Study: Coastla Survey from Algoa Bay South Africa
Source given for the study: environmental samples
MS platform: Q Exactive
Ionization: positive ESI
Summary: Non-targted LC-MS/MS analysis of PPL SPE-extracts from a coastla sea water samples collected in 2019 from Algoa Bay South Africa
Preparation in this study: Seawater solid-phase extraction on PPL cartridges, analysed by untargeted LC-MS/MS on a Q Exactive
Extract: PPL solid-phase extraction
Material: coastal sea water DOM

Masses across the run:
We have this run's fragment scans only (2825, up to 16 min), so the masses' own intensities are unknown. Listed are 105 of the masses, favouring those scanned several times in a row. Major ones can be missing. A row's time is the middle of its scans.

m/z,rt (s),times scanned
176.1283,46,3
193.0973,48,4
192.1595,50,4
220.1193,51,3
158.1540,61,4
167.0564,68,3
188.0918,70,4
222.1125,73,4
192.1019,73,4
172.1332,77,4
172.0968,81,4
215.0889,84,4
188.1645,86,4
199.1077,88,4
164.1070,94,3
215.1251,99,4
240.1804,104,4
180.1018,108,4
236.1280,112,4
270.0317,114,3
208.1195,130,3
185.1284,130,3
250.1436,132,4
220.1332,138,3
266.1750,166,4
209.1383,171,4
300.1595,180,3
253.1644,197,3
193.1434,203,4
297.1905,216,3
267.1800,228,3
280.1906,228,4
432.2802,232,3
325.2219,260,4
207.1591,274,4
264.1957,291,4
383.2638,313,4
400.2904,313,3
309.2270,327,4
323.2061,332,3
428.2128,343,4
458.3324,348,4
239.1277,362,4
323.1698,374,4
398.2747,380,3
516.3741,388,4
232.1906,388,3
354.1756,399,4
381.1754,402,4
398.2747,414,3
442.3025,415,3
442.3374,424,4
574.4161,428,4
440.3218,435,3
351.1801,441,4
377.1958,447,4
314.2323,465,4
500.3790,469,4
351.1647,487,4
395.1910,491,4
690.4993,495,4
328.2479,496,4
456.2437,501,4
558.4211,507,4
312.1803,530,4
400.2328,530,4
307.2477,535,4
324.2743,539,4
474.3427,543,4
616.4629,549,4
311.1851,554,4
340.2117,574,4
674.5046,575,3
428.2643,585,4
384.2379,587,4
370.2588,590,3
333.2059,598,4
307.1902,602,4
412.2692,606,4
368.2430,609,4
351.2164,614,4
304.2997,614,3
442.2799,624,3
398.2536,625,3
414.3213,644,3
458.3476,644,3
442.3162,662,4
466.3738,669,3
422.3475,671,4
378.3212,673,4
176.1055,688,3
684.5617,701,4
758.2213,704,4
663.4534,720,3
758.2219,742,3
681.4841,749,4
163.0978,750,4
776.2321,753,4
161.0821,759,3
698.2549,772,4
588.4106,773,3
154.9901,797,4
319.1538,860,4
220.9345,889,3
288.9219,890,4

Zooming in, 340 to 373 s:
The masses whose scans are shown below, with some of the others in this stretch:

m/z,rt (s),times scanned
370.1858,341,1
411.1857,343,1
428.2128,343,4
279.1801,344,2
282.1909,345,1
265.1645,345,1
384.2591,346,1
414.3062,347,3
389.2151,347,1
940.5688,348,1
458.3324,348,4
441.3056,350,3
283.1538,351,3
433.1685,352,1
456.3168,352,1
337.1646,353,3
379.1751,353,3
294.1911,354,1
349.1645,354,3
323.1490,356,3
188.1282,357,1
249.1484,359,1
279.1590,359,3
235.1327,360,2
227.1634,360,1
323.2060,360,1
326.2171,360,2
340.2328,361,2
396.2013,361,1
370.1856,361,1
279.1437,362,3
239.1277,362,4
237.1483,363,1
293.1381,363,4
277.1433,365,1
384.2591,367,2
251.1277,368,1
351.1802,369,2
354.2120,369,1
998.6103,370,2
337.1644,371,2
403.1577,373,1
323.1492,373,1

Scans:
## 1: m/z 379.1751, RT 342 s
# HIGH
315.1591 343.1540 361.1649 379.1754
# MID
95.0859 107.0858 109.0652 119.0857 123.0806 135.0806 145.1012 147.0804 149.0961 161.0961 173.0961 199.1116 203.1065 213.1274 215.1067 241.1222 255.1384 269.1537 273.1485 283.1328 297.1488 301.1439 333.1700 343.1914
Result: Ion C20H27O7+, likely [M+H]+ of C20H26O7; structure open.
Fragment ions:
  379.1754: C20H27O7+ (precursor)
  361.1649: C20H25O6+
  343.1540: C20H23O5+
  333.1700: C19H25O5+
  315.1591: C19H23O4+
  301.1439: C18H21O4+
  297.1488: C19H21O3+
  283.1328: C18H19O3+
  273.1485: C17H21O3+
  269.1537: C18H21O2+
  255.1384: C17H19O2+
  241.1222: C16H17O2+
  215.1067: C14H15O2+
  213.1274: C15H17O+
  203.1065: C13H15O2+
  199.1116: C14H15O+
  173.0961: C12H13O+
  161.0961: C11H13O+
  149.0961: C10H13O+
  147.0804: C10H11O+
  145.1012: C11H13+
  123.0806: C8H11O+
  119.0857: C9H11+
  109.0652: C7H9O+
  107.0858: C8H11+
  95.0859: C7H11+

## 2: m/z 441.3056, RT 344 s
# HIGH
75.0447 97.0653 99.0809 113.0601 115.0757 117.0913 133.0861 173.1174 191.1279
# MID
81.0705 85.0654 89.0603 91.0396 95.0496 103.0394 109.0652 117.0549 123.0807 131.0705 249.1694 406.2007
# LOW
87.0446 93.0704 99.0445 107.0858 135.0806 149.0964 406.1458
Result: Ion C21H45O9+, likely [M+H]+ of C21H44O9; structure open.
Fragment ions:
  249.1694: C12H25O5+
  191.1279: C9H19O4+
  173.1174: C9H17O3+
  149.0964: C10H13O+
  131.0705: C6H11O3+
  123.0807: C8H11O+
  117.0913: C6H13O2+
  117.0549: C5H9O3+
  115.0757: C6H11O2+
  113.0601: C6H9O2+
  109.0652: C7H9O+
  107.0858: C8H11+
  103.0394: C4H7O3+
  99.0809: C6H11O+
  99.0445: C5H7O2+
  97.0653: C6H9O+
  95.0496: C6H7O+
  93.0704: C7H9+
  91.0396: C3H7O3+
  89.0603: C4H9O2+
  87.0446: C4H7O2+
  85.0654: C5H9O+
  81.0705: C6H9+
  75.0447: C3H7O2+

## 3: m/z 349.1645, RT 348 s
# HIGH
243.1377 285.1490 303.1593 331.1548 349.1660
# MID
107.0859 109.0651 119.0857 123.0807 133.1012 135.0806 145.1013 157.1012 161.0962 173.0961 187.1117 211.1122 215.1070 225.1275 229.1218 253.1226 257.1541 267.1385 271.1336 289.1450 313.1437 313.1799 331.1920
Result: Ion C19H25O6+, likely [M+H]+ of C19H24O6; structure open.
Fragment ions:
  349.1660: C19H25O6+ (precursor)
  331.1548: C19H23O5+
  313.1437: C19H21O4+
  303.1593: C18H23O4+
  285.1490: C18H21O3+
  271.1336: C17H19O3+
  267.1385: C18H19O2+
  257.1541: C17H21O2+
  253.1226: C17H17O2+
  243.1377: C16H19O2+
  229.1218: C15H17O2+
  225.1275: C16H17O+
  215.1070: C14H15O2+
  211.1122: C15H15O+
  187.1117: C13H15O+
  173.0961: C12H13O+
  161.0962: C11H13O+
  157.1012: C12H13+
  145.1013: C11H13+
  123.0807: C8H11O+
  119.0857: C9H11+
  109.0651: C7H9O+
  107.0859: C8H11+

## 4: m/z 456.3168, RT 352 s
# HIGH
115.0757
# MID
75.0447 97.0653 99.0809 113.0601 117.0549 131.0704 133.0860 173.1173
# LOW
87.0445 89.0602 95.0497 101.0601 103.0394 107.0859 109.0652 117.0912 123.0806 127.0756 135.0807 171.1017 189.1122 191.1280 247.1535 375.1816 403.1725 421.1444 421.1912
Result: Ion C21H46NO9+, likely [M+NH4]+ of C21H42O9; structure open.
Fragment ions:
  247.1535: C12H23O5+
  191.1280: C9H19O4+
  189.1122: C9H17O4+
  173.1173: C9H17O3+
  131.0704: C6H11O3+
  117.0912: C6H13O2+
  117.0549: C5H9O3+
  115.0757: C6H11O2+
  113.0601: C6H9O2+
  103.0394: C4H7O3+
  101.0601: C5H9O2+
  99.0809: C6H11O+
  97.0653: C6H9O+
  75.0447: C3H7O2+

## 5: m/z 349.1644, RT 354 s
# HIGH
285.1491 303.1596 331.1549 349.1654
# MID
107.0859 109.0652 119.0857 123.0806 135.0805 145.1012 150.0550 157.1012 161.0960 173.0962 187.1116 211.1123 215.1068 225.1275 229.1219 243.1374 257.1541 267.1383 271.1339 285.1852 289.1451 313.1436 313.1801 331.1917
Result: Ion C19H25O6+, likely [M+H]+ of C19H24O6; structure open.
Fragment ions:
  349.1654: C19H25O6+ (precursor)
  331.1549: C19H23O5+
  313.1436: C19H21O4+
  303.1596: C18H23O4+
  285.1491: C18H21O3+
  271.1339: C17H19O3+
  267.1383: C18H19O2+
  257.1541: C17H21O2+
  243.1374: C16H19O2+
  229.1219: C15H17O2+
  225.1275: C16H17O+
  215.1068: C14H15O2+
  211.1123: C15H15O+
  187.1116: C13H15O+
  173.0962: C12H13O+
  161.0960: C11H13O+
  157.1012: C12H13+
  145.1012: C11H13+
  123.0806: C8H11O+
  119.0857: C9H11+
  109.0652: C7H9O+
  107.0859: C8H11+

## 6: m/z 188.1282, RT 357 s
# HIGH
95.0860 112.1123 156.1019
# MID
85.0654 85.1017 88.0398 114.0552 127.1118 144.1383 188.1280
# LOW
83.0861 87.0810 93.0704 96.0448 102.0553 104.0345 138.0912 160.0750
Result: Ion C9H18NO3+, likely [M+H]+ of C9H17NO3; structure open.
Fragment ions:
  188.1280: C9H18NO3+ (precursor)
  156.1019: C8H14NO2+
  144.1383: C8H18NO+
  127.1118: C8H15O+
  114.0552: C5H8NO2+
  112.1123: C7H14N+
  104.0345: C3H6NO3+
  95.0860: C7H11+
  88.0398: C3H6NO2+
  85.1017: C6H13+
  85.0654: C5H9O+

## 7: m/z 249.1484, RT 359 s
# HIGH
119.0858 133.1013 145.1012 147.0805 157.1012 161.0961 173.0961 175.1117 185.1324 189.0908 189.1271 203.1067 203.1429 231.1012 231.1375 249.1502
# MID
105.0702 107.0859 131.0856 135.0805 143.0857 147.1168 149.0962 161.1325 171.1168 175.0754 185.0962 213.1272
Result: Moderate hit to parthenolide, C=C1C(=O)OC2C1CCC(C)=CCCC1(C)OC21; C15H20O3 as [M+H]+. The formula is firmer than the structure. Alternative with the same formula: Damsin (C=C1C(=O)OC2C1CCC(C)C1CCC(=O)C12C).
Fragment ions:
  249.1502: C15H21O3+ (precursor)
  231.1375: C15H19O2+
  213.1272: C15H17O+
  203.1429: C14H19O+
  203.1067: C13H15O2+
  189.1271: C13H17O+
  189.0908: C12H13O2+
  185.1324: C14H17+
  175.1117: C12H15O+
  175.0754: C11H11O2+
  173.0961: C12H13O+
  171.1168: C13H15+
  161.1325: C12H17+
  161.0961: C11H13O+
  157.1012: C12H13+
  147.1168: C11H15+
  147.0805: C10H11O+
  145.1012: C11H13+
  143.0857: C11H11+
  131.0856: C10H11+
  119.0858: C9H11+
  107.0859: C8H11+
  105.0702: C8H9+

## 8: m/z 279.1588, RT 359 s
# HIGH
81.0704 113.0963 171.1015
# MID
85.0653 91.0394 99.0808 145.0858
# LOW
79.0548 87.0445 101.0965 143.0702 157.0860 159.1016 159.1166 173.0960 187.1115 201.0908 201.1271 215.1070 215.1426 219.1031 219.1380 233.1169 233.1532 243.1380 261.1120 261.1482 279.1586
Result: Composition C16H23O4+; not identified further.
Fragment ions:
  279.1586: C16H23O4+ (precursor)
  261.1482: C16H21O3+
  219.1380: C14H19O2+
  171.1015: C9H15O3+
  159.1016: C8H15O3+
  157.0860: C8H13O3+
  145.0858: C7H13O3+
  143.0702: C7H11O3+
  113.0963: C7H13O+
  99.0808: C6H11O+
  91.0394: C3H7O3+
  85.0653: C5H9O+
  81.0704: C6H9+
  79.0548: C6H7+

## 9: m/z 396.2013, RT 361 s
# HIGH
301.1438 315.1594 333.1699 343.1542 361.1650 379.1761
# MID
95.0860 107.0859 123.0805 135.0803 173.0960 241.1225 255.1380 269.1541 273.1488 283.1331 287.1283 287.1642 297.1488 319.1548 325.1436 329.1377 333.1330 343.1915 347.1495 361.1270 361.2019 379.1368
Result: Ion C20H30NO7+, likely [M+NH4]+ of C20H26O7; structure open.
Fragment ions:
  379.1761: C20H27O7+
  361.1650: C20H25O6+
  347.1495: C19H23O6+
  343.1542: C20H23O5+
  333.1699: C19H25O5+
  333.1330: C18H21O6+
  329.1377: C19H21O5+
  325.1436: C20H21O4+
  319.1548: C18H23O5+
  315.1594: C19H23O4+
  301.1438: C18H21O4+
  297.1488: C19H21O3+
  287.1642: C18H23O3+
  287.1283: C17H19O4+
  283.1331: C18H19O3+
  273.1488: C17H21O3+
  269.1541: C18H21O2+
  255.1380: C17H19O2+
  173.0960: C12H13O+
  123.0805: C8H11O+
  107.0859: C8H11+
  95.0860: C7H11+

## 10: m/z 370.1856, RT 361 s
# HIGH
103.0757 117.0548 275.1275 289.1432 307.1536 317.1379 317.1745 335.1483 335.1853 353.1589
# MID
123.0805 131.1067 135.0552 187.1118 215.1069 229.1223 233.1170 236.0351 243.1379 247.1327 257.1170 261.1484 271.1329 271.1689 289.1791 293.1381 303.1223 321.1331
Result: Ion C18H28NO7+, likely [M+NH4]+ of C18H24O7; structure open.
Fragment ions:
  353.1589: C18H25O7+
  335.1483: C18H23O6+
  321.1331: C17H21O6+
  317.1379: C18H21O5+
  307.1536: C17H23O5+
  303.1223: C17H19O5+
  293.1381: C16H21O5+
  289.1432: C17H21O4+
  275.1275: C16H19O4+
  271.1329: C17H19O3+
  261.1484: C16H21O3+
  257.1170: C16H17O3+
  247.1327: C15H19O3+
  243.1379: C16H19O2+
  233.1170: C14H17O3+
  229.1223: C15H17O2+
  187.1118: C13H15O+
  131.1067: C7H15O2+
  123.0805: C8H11O+
  117.0548: C5H9O3+
  103.0757: C5H11O2+

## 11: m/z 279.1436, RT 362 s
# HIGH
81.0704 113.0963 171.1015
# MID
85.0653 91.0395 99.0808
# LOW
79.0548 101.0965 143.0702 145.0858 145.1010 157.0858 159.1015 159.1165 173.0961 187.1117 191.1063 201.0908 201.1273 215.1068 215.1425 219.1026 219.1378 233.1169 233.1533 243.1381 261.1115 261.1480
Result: Ion C12H23O7+, likely [M+H]+ of C12H22O7; structure open.
Fragment ions:
  171.1015: C9H15O3+
  159.1015: C8H15O3+
  157.0858: C8H13O3+
  145.0858: C7H13O3+
  143.0702: C7H11O3+
  113.0963: C7H13O+
  99.0808: C6H11O+
  91.0395: C3H7O3+
  85.0653: C5H9O+
  81.0704: C6H9+
  79.0548: C6H7+

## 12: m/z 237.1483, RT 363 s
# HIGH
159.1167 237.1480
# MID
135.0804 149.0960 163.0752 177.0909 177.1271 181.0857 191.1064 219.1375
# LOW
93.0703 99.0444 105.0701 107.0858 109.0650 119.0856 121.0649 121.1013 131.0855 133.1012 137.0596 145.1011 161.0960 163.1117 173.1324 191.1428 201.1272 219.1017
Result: Composition C14H21O3+; not identified further.
Fragment ions:
  237.1480: C14H21O3+ (precursor)
  219.1375: C14H19O2+
  201.1272: C14H17O+
  191.1428: C13H19O+
  191.1064: C12H15O2+
  181.0857: C10H13O3+
  177.1271: C12H17O+
  177.0909: C11H13O2+
  173.1324: C13H17+
  163.1117: C11H15O+
  163.0752: C10H11O2+
  161.0960: C11H13O+
  159.1167: C12H15+
  149.0960: C10H13O+
  145.1011: C11H13+
  137.0596: C8H9O2+
  131.0855: C10H11+
  121.0649: C8H9O+
  119.0856: C9H11+
  109.0650: C7H9O+
  107.0858: C8H11+
  105.0701: C8H9+
  99.0444: C5H7O2+
  93.0703: C7H9+

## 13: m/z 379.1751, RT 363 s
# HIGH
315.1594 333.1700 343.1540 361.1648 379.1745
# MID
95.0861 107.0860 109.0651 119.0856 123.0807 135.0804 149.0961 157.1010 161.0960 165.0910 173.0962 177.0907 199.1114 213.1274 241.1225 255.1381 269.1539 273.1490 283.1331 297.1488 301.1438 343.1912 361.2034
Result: Composition C20H27O7+; not identified further.
Fragment ions:
  379.1745: C20H27O7+ (precursor)
  361.1648: C20H25O6+
  343.1540: C20H23O5+
  333.1700: C19H25O5+
  315.1594: C19H23O4+
  301.1438: C18H21O4+
  297.1488: C19H21O3+
  283.1331: C18H19O3+
  273.1490: C17H21O3+
  269.1539: C18H21O2+
  255.1381: C17H19O2+
  241.1225: C16H17O2+
  213.1274: C15H17O+
  199.1114: C14H15O+
  177.0907: C11H13O2+
  173.0962: C12H13O+
  165.0910: C10H13O2+
  161.0960: C11H13O+
  157.1010: C12H13+
  149.0961: C10H13O+
  123.0807: C8H11O+
  119.0856: C9H11+
  109.0651: C7H9O+
  107.0860: C8H11+
  95.0861: C7H11+

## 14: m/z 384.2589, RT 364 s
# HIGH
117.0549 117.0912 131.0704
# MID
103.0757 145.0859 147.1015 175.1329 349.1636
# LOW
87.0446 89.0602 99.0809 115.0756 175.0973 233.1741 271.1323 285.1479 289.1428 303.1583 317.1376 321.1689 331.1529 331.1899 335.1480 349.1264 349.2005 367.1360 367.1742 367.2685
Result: Ion C17H38NO8+, likely [M+NH4]+ of C17H34O8; structure open.
Fragment ions:
  233.1741: C12H25O4+
  175.1329: C9H19O3+
  175.0973: C8H15O4+
  147.1015: C7H15O3+
  145.0859: C7H13O3+
  131.0704: C6H11O3+
  117.0912: C6H13O2+
  117.0549: C5H9O3+
  115.0756: C6H11O2+
  103.0757: C5H11O2+
  99.0809: C6H11O+
  89.0602: C4H9O2+
  87.0446: C4H7O2+

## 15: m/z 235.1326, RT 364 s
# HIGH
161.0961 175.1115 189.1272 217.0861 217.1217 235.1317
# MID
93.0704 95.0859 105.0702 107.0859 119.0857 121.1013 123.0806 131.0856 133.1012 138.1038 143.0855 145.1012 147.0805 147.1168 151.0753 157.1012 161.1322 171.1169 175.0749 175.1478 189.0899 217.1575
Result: Composition C14H19O3+; not identified further.
Fragment ions:
  235.1317: C14H19O3+ (precursor)
  217.1217: C14H17O2+
  189.1272: C13H17O+
  175.1115: C12H15O+
  175.0749: C11H11O2+
  171.1169: C13H15+
  161.1322: C12H17+
  161.0961: C11H13O+
  157.1012: C12H13+
  151.0753: C9H11O2+
  147.1168: C11H15+
  147.0805: C10H11O+
  145.1012: C11H13+
  143.0855: C11H11+
  131.0856: C10H11+
  123.0806: C8H11O+
  119.0857: C9H11+
  107.0859: C8H11+
  105.0702: C8H9+
  95.0859: C7H11+
  93.0704: C7H9+

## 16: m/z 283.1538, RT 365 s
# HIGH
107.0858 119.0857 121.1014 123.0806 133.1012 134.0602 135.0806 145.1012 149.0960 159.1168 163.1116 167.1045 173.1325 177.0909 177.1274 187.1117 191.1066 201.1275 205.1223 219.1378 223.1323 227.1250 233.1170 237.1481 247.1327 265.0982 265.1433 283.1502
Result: Composition C15H23O5+; not identified further.
Fragment ions:
  265.1433: C15H21O4+
  247.1327: C15H19O3+
  237.1481: C14H21O3+
  233.1170: C14H17O3+
  223.1323: C13H19O3+
  219.1378: C14H19O2+
  205.1223: C13H17O2+
  201.1275: C14H17O+
  191.1066: C12H15O2+
  187.1117: C13H15O+
  177.1274: C12H17O+
  177.0909: C11H13O2+
  173.1325: C13H17+
  163.1116: C11H15O+
  159.1168: C12H15+
  149.0960: C10H13O+
  145.1012: C11H13+
  123.0806: C8H11O+
  119.0857: C9H11+
  107.0858: C8H11+

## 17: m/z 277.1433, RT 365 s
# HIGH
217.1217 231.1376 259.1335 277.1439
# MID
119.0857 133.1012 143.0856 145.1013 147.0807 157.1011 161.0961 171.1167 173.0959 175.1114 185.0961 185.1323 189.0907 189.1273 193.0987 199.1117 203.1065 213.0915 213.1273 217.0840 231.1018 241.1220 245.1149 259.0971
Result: Composition C16H21O4+; not identified further.
Fragment ions:
  277.1439: C16H21O4+ (precursor)
  259.1335: C16H19O3+
  241.1220: C16H17O2+
  231.1376: C15H19O2+
  231.1018: C14H15O3+
  217.1217: C14H17O2+
  213.1273: C15H17O+
  213.0915: C14H13O2+
  203.1065: C13H15O2+
  199.1117: C14H15O+
  189.1273: C13H17O+
  189.0907: C12H13O2+
  185.1323: C14H17+
  185.0961: C13H13O+
  175.1114: C12H15O+
  173.0959: C12H13O+
  171.1167: C13H15+
  161.0961: C11H13O+
  157.1011: C12H13+
  147.0807: C10H11O+
  145.1013: C11H13+
  143.0856: C11H11+
  119.0857: C9H11+

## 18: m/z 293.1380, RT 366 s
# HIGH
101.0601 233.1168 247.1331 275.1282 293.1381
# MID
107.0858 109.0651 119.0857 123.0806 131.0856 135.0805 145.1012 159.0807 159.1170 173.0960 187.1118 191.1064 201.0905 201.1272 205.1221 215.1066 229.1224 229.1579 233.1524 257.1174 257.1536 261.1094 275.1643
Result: Composition C16H21O5+; not identified further.
Fragment ions:
  293.1381: C16H21O5+ (precursor)
  275.1282: C16H19O4+
  257.1174: C16H17O3+
  247.1331: C15H19O3+
  233.1168: C14H17O3+
  229.1224: C15H17O2+
  215.1066: C14H15O2+
  205.1221: C13H17O2+
  201.1272: C14H17O+
  201.0905: C13H13O2+
  191.1064: C12H15O2+
  187.1118: C13H15O+
  173.0960: C12H13O+
  159.1170: C12H15+
  159.0807: C11H11O+
  145.1012: C11H13+
  131.0856: C10H11+
  123.0806: C8H11O+
  119.0857: C9H11+
  109.0651: C7H9O+
  107.0858: C8H11+
  101.0601: C5H9O2+

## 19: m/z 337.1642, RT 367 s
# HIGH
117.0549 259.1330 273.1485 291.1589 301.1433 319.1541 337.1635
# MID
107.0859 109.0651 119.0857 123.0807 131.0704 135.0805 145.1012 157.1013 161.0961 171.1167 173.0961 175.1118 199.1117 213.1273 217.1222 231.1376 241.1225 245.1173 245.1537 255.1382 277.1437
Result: Ion C18H25O6+, likely [M+H]+ of C18H24O6; structure open.
Fragment ions:
  337.1635: C18H25O6+ (precursor)
  319.1541: C18H23O5+
  301.1433: C18H21O4+
  291.1589: C17H23O4+
  277.1437: C16H21O4+
  273.1485: C17H21O3+
  259.1330: C16H19O3+
  255.1382: C17H19O2+
  245.1537: C16H21O2+
  245.1173: C15H17O3+
  241.1225: C16H17O2+
  231.1376: C15H19O2+
  217.1222: C14H17O2+
  213.1273: C15H17O+
  199.1117: C14H15O+
  175.1118: C12H15O+
  173.0961: C12H13O+
  171.1167: C13H15+
  161.0961: C11H13O+
  157.1013: C12H13+
  145.1012: C11H13+
  131.0704: C6H11O3+
  123.0807: C8H11O+
  119.0857: C9H11+
  117.0549: C5H9O3+
  109.0651: C7H9O+
  107.0859: C8H11+

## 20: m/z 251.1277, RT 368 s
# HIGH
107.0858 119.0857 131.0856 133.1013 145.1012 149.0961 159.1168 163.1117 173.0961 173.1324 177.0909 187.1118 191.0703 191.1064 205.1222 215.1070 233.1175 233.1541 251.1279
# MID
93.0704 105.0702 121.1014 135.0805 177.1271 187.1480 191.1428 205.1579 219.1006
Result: Ion C14H19O4+, likely [M+H]+ of C14H18O4; structure open.
Fragment ions:
  251.1279: C14H19O4+ (precursor)
  233.1175: C14H17O3+
  215.1070: C14H15O2+
  205.1222: C13H17O2+
  191.1064: C12H15O2+
  191.0703: C11H11O3+
  187.1118: C13H15O+
  177.1271: C12H17O+
  177.0909: C11H13O2+
  173.1324: C13H17+
  173.0961: C12H13O+
  163.1117: C11H15O+
  159.1168: C12H15+
  149.0961: C10H13O+
  145.1012: C11H13+
  131.0856: C10H11+
  119.0857: C9H11+
  107.0858: C8H11+
  105.0702: C8H9+
  93.0704: C7H9+

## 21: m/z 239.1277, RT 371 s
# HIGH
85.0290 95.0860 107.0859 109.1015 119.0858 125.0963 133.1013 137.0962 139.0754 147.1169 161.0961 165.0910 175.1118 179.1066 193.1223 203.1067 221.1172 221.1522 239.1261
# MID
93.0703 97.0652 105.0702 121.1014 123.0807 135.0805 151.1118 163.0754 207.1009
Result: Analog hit: artemisinin | CC1CCC2C(C)C(=O)OC3OC4(C)CCC1C32OO4 | [M+H-H2O]+ | delta -26.0157 | -C2H2. That gives C13H19O4+. The scaffold is a hypothesis.
Fragment ions:
  239.1261: C13H19O4+ (precursor)
  221.1172: C13H17O3+
  207.1009: C12H15O3+
  203.1067: C13H15O2+
  193.1223: C12H17O2+
  179.1066: C11H15O2+
  175.1118: C12H15O+
  165.0910: C10H13O2+
  163.0754: C10H11O2+
  161.0961: C11H13O+
  151.1118: C10H15O+
  147.1169: C11H15+
  139.0754: C8H11O2+
  137.0962: C9H13O+
  123.0807: C8H11O+
  119.0858: C9H11+
  107.0859: C8H11+
  105.0702: C8H9+
  97.0652: C6H9O+
  95.0860: C7H11+
  93.0703: C7H9+

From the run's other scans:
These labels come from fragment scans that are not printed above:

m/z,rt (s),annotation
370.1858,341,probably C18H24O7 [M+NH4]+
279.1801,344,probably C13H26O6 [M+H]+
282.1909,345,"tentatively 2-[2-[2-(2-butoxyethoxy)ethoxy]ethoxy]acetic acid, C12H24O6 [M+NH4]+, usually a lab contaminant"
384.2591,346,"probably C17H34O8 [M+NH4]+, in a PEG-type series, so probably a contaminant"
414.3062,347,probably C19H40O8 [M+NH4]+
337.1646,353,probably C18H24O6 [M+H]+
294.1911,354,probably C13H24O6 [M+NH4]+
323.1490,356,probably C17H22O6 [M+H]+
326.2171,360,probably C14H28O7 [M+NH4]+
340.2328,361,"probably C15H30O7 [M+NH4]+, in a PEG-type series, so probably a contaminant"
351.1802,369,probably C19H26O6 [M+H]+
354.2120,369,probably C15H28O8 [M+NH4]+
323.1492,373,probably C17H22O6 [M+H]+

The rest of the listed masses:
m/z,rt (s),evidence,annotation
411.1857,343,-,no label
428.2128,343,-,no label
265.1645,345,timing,"probably [M+H]+ of the molecule that gives 282.1909 (C12H24O6), usually a lab contaminant"
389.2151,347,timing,"probably [M+Na]+ of the molecule that gives 384.2591 (C17H34O8), in a PEG-type series, so probably a contaminant"
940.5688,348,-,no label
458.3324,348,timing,probably [M+NH4]+ of the molecule that gives 441.3056 (C21H44O9)
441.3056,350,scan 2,probably C21H44O9 [M+H]+
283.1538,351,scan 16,C15H23O5+
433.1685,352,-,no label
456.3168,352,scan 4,probably C21H42O9 [M+NH4]+
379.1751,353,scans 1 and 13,probably C20H26O7 [M+H]+
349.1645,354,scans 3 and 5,probably C19H24O6 [M+H]+
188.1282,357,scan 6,probably C9H17NO3 [M+H]+
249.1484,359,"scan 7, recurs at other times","tentatively parthenolide or an isomer, C15H20O3 [M+H]+ (perhaps background, or a peak's tail)"
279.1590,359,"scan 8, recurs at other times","C16H23O4+ (perhaps background, or a peak's tail)"
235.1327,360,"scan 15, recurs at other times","C14H19O3+ (perhaps background, or a peak's tail)"
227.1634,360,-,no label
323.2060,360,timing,"probably [M+H]+ of the molecule that gives 340.2328 (C15H30O7), in a PEG-type series, so probably a contaminant"
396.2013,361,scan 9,probably C20H26O7 [M+NH4]+
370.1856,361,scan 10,probably C18H24O7 [M+NH4]+
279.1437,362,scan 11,probably C12H22O7 [M+H]+
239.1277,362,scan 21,C13H19O4+
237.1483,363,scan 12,C14H21O3+
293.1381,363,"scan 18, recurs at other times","C16H21O5+ (perhaps background, or a peak's tail)"
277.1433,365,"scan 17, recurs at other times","C16H21O4+ (perhaps background, or a peak's tail)"
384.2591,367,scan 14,"probably C17H34O8 [M+NH4]+, in a PEG-type series, so probably a contaminant"
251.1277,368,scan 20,probably C14H18O4 [M+H]+
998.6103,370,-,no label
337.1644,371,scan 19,probably C18H24O6 [M+H]+
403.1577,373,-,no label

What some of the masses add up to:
- At 345 s, 2 masses probably come from one molecule, tentatively 2-[2-[2-(2-butoxyethoxy)ethoxy]ethoxy]acetic acid (C12H24O6), usually a lab contaminant: 282.1909 [M+NH4]+ and 265.1645 [M+H]+.
- At 346 s, 2 masses probably come from one molecule, C17H34O8, in a PEG-type series, so probably a contaminant: 384.2591 [M+NH4]+ and 389.2151 [M+Na]+.
- At 350 s, 2 masses probably come from one molecule, C21H44O9: 441.3056 [M+H]+ and 458.3324 [M+NH4]+.
- At 361 s, 2 masses probably come from one molecule, C15H30O7, in a PEG-type series, so probably a contaminant: 340.2328 [M+NH4]+ and 323.2060 [M+H]+.